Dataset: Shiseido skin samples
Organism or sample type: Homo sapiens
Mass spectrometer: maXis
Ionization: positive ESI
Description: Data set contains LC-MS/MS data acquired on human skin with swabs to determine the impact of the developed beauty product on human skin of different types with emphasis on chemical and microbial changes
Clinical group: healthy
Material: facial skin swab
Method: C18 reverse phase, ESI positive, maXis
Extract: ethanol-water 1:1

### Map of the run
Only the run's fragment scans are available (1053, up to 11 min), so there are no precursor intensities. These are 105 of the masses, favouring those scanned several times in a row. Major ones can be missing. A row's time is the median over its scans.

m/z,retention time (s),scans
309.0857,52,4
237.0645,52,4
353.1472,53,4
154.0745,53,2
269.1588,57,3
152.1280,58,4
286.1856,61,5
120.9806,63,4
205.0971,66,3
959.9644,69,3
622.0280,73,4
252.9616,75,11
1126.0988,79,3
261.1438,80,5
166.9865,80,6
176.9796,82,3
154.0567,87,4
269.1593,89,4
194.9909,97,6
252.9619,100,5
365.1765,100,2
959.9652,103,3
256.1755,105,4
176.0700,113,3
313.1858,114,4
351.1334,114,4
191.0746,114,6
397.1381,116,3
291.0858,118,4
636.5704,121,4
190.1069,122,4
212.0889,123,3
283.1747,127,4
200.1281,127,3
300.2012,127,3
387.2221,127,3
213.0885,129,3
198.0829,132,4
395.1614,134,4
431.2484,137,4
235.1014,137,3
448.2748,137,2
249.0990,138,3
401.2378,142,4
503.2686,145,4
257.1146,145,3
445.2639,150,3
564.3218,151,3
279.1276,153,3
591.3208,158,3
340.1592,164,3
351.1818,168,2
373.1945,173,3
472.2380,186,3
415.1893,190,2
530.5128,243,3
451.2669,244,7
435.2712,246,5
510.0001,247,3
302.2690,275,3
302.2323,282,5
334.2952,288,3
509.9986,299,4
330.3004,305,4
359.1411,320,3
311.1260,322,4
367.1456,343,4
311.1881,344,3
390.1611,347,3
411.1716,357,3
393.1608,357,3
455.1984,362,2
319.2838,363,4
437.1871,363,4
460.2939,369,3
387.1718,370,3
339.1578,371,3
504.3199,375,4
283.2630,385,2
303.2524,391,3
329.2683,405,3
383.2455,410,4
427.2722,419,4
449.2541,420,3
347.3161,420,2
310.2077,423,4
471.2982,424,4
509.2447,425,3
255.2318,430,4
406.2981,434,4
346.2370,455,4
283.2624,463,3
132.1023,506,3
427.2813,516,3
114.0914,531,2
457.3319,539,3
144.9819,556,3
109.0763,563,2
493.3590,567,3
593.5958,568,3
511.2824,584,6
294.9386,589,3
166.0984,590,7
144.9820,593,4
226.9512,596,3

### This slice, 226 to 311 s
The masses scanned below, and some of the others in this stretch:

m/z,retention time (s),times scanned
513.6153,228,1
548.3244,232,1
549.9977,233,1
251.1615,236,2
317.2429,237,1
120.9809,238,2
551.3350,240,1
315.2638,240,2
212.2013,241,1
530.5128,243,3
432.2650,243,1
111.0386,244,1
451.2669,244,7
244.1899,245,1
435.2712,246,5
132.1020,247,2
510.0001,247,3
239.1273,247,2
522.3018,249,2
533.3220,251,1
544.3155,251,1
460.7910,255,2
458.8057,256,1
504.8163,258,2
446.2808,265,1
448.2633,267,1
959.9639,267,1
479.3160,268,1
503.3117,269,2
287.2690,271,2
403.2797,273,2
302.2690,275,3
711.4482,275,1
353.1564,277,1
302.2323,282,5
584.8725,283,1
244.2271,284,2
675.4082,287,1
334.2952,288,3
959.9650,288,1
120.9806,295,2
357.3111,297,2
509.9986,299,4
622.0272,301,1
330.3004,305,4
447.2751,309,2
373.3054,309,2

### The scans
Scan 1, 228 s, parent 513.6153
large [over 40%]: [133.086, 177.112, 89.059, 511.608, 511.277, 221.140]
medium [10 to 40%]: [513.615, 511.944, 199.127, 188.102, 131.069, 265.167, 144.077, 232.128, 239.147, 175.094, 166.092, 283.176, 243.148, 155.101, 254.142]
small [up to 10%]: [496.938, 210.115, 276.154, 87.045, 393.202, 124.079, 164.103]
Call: By mass alone: 89.059 C4H9O2+, 87.045 C4H7O2+. Commonly read as 89.059 (polyethylene glycol unit), though other structures fit.

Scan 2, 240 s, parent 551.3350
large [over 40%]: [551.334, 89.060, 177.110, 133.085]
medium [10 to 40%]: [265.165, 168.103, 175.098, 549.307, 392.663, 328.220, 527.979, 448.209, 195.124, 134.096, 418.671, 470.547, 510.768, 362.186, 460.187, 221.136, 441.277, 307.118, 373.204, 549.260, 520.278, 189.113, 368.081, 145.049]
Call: By mass alone: 89.060 C4H9O2+. Commonly read as 89.060 (polyethylene glycol unit), though other structures fit.

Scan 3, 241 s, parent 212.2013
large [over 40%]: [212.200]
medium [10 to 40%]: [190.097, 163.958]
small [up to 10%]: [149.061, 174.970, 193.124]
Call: Ion formula probably C13H26NO+.

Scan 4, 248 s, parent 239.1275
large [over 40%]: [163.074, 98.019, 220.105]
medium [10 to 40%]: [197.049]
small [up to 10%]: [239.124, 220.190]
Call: Composition C13H19O4+; not identified further. A better scan would help confirm this. Some main peaks are unassigned, so the spectrum may be mixed.

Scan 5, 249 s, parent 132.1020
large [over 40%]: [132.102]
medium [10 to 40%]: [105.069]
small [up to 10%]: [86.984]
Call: Composition C6H14NO2+; not identified further. A better scan would help confirm this.

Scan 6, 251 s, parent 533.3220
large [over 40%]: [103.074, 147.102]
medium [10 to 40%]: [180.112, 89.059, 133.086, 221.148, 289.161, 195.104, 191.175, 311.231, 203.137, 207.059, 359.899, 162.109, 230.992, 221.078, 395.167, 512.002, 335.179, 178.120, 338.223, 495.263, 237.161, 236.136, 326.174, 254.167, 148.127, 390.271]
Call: By mass alone: 89.059 C4H9O2+. Commonly read as 89.059 (polyethylene glycol unit), though other structures fit.

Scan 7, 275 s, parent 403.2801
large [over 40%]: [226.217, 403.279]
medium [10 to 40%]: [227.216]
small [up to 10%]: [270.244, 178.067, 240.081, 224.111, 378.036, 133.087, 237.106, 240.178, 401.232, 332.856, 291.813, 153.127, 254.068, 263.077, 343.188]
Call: Tentatively CCCCCCCCCCCC(=O)NCCN(CCOCC(=O)O)CC(=O)O or a related isomer (C20H38N2O6, [M+H]+). (p = 0.68).
Peaks:
- m/z 403.279 C20H39N2O6+ (precursor)
- m/z 270.244 C16H32NO2+
- m/z 237.106 C8H17N2O6+
- m/z 226.217 C14H28NO+
- m/z 224.111 C8H18NO6+
- m/z 178.067 C13H8N+
- m/z 133.087 C6H13O3+

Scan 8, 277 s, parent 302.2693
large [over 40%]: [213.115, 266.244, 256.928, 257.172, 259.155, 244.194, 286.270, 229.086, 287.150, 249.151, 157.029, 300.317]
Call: Ion formula probably C17H36NO3+. A better scan would help confirm this.

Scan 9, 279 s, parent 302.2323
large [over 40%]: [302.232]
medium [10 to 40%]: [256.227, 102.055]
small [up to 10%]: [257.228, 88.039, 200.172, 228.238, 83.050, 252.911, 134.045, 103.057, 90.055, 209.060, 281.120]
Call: Tentatively 2-[carboxymethyl(dodecyl)amino]acetic acid, CCCCCCCCCCCCN(CC(=O)O)CC(=O)O or a related isomer (C16H31NO4, [M+H]+). (p = 0.63). Likely class: Carboxylic acids and derivatives.
Peaks:
- m/z 302.232 C16H32NO4+ (precursor)
- m/z 256.227 C15H30NO2+ (loss of CH2O2)
- m/z 134.045 C4H8NO4+
- m/z 102.055 C4H8NO2+
- m/z 88.039 C3H6NO2+
- m/z 83.050 C5H7O+

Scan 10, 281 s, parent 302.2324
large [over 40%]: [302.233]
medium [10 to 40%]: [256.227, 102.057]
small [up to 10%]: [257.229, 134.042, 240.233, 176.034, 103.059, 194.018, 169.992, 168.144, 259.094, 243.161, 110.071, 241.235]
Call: Ion C16H32NO4+, likely [M+H]+ of C16H31NO4; structure open. (p = 0.73). Likely class: Carboxylic acids and derivatives. A better scan would help confirm this.
Peaks:
- m/z 302.233 C16H32NO4+ (precursor)
- m/z 256.227 C15H30NO2+ (loss of CH2O2)
- m/z 240.233 C15H30NO+ (loss of CH2O3)
Possible structures for C16H31NO4 [M+H]+ (probability):
- 0.12 2-[carboxymethyl(dodecyl)amino]acetic acid, CCCCCCCCCCCCN(CC(=O)O)CC(=O)O
- 0.88 none of these

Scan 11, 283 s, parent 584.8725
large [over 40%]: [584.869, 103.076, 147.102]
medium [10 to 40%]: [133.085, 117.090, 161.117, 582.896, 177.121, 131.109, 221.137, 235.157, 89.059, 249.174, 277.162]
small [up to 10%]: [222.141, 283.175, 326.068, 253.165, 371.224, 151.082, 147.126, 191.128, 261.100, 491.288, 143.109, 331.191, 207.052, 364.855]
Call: By mass alone: 147.126 C5H15N4O+, 143.109 C8H15O2+, 89.059 C4H9O2+. Commonly read as 89.059 (polyethylene glycol unit), though other structures fit.

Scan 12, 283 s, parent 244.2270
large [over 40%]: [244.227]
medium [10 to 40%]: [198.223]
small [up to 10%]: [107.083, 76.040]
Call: Ion C14H30NO2+, likely [M+H]+ of C14H29NO2; structure open. (p = 0.89). Likely class: Carboxylic acids and derivatives.
Peaks:
- m/z 244.227 C14H30NO2+ (precursor)
- m/z 198.223 C13H28N+ (loss of CH2O2)
- m/z 76.040 C2H6NO2+

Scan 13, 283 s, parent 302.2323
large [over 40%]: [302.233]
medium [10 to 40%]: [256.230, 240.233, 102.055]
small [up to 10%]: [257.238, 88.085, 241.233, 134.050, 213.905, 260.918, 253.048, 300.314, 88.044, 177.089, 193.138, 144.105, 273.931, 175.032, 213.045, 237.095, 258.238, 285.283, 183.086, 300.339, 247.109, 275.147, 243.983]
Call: Tentatively 2-[carboxymethyl(dodecyl)amino]acetic acid, CCCCCCCCCCCCN(CC(=O)O)CC(=O)O or a related isomer (C16H31NO4, [M+H]+). (p = 0.58). Likely class: Carboxylic acids and derivatives. A better scan would help confirm this.
Peaks:
- m/z 302.233 C16H32NO4+ (precursor)
- m/z 256.230 C15H30NO2+ (loss of CH2O2)
- m/z 240.233 C15H30NO+ (loss of CH2O3)
- m/z 102.055 C4H8NO2+

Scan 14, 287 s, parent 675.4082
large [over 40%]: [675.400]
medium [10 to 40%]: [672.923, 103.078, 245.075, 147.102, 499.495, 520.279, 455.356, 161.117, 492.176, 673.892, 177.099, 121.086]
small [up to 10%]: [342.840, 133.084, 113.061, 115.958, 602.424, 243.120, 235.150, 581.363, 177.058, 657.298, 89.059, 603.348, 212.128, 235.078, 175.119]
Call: By mass alone: 121.086 C5H13O3+, 89.059 C4H9O2+. Commonly read as 89.059 (polyethylene glycol unit), though other structures fit.

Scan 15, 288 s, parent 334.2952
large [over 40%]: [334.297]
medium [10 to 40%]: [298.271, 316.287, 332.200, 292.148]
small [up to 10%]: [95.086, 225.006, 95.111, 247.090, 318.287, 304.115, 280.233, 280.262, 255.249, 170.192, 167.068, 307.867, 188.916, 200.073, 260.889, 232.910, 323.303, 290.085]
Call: Ion formula probably C18H40NO4+.

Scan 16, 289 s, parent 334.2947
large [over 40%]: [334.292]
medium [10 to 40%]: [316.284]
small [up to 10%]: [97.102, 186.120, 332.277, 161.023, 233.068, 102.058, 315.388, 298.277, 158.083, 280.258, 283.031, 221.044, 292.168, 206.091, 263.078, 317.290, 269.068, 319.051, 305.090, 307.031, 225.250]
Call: Ion formula probably C18H40NO4+. A better scan would help confirm this.

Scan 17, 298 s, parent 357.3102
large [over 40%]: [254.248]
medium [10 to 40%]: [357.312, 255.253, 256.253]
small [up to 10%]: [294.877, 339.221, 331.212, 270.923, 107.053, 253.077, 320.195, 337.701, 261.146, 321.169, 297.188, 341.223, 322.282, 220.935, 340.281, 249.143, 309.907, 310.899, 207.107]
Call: Ion formula probably C20H41N2O3+. A better scan would help confirm this. (p = 0.79).
Peaks:
- m/z 357.312 C20H41N2O3+ (precursor)
- m/z 254.248 C16H32NO+
Possible structures for C20H40N2O3 [M+H]+ (probability):
- 0.36 carboxymethyl-dimethyl-[3-(tridecanoylamino)propyl]azanium, CCCCCCCCCCCCC(=O)NCCC[N+](C)(C)CC(=O)[O-]
- 0.64 none of these

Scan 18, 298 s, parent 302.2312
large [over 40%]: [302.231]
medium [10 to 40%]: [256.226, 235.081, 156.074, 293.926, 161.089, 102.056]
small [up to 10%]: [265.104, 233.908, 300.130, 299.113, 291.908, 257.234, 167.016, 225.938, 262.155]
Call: Composition C16H32NO4+; not identified further. A better scan would help confirm this.

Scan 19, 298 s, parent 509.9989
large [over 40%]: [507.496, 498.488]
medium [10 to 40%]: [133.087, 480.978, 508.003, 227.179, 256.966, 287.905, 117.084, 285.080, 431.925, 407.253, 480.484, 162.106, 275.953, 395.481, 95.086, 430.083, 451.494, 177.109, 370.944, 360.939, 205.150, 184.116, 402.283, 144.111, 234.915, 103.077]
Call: By mass alone: 144.111 C6H14N3O+, 95.086 C7H11+.

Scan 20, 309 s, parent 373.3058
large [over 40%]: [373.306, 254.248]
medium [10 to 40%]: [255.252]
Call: Likely CCCCCCCCCCCCCC(=O)NCCN(CCO)CC(=O)O or a close isomer (C20H40N2O4, [M+H]+). (p = 0.81). Likely class: Carboxylic acids and derivatives.
Peaks:
- m/z 373.306 C20H41N2O4+ (precursor)
- m/z 254.248 C16H32NO+

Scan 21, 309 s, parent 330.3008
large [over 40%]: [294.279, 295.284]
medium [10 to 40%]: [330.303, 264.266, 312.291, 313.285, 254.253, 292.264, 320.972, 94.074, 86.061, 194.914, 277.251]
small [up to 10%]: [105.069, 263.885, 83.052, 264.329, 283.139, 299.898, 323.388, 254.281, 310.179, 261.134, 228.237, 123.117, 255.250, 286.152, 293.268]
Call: Ion formula probably C19H40NO3+. (p = 0.83).
Peaks:
- m/z 330.303 C19H40NO3+ (precursor)
- m/z 312.291 C19H38NO2+ (loss of H2O)
- m/z 294.279 C19H36NO+ (loss of 2 H2O)
- m/z 277.251 C19H33O+ (loss of 2 H2O + NH3)
- m/z 264.266 C18H34N+
- m/z 123.117 C9H15+
- m/z 105.069 C8H9+
- m/z 86.061 C4H8NO+

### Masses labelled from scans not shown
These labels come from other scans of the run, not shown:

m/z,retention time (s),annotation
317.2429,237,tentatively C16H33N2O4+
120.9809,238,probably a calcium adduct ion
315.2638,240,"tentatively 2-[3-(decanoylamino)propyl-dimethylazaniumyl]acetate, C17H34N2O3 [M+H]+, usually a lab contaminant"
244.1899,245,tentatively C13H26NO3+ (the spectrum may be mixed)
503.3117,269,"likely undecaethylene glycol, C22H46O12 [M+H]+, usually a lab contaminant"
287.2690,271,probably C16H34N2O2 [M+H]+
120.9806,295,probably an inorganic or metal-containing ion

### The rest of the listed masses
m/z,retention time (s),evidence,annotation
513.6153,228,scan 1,unassigned
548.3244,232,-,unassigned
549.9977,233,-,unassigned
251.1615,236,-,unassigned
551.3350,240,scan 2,unassigned
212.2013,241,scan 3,tentatively C13H26NO+
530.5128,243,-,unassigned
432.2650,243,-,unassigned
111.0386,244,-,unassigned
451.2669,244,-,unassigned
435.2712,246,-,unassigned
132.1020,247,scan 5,probably C6H14NO2+
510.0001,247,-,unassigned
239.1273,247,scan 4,probably C13H19O4+ (the spectrum may be mixed)
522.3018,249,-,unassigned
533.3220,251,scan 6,unassigned
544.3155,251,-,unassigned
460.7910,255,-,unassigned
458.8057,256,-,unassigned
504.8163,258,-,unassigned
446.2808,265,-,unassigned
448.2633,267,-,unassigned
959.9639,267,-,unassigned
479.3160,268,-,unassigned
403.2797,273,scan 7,"tentatively CCCCCCCCCCCC(=O)NCCN(CCOCC(=O)O)CC(=O)O or an isomer, C20H38N2O6 [M+H]+, usually a lab contaminant"
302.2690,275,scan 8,tentatively C17H36NO3+
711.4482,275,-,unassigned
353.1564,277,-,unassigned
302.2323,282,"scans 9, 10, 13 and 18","tentatively 2-[carboxymethyl(dodecyl)amino]acetic acid or an isomer, C16H31NO4 [M+H]+"
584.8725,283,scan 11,unassigned
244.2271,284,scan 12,probably C14H29NO2 [M+H]+
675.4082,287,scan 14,unassigned
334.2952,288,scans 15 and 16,tentatively C18H40NO4+
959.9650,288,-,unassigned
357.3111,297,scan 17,tentatively C20H41N2O3+
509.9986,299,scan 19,unassigned
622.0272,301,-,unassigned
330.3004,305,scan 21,tentatively C19H40NO3+
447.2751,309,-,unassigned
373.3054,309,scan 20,"likely CCCCCCCCCCCCCC(=O)NCCN(CCO)CC(=O)O or an isomer, C20H40N2O4 [M+H]+, usually a lab contaminant"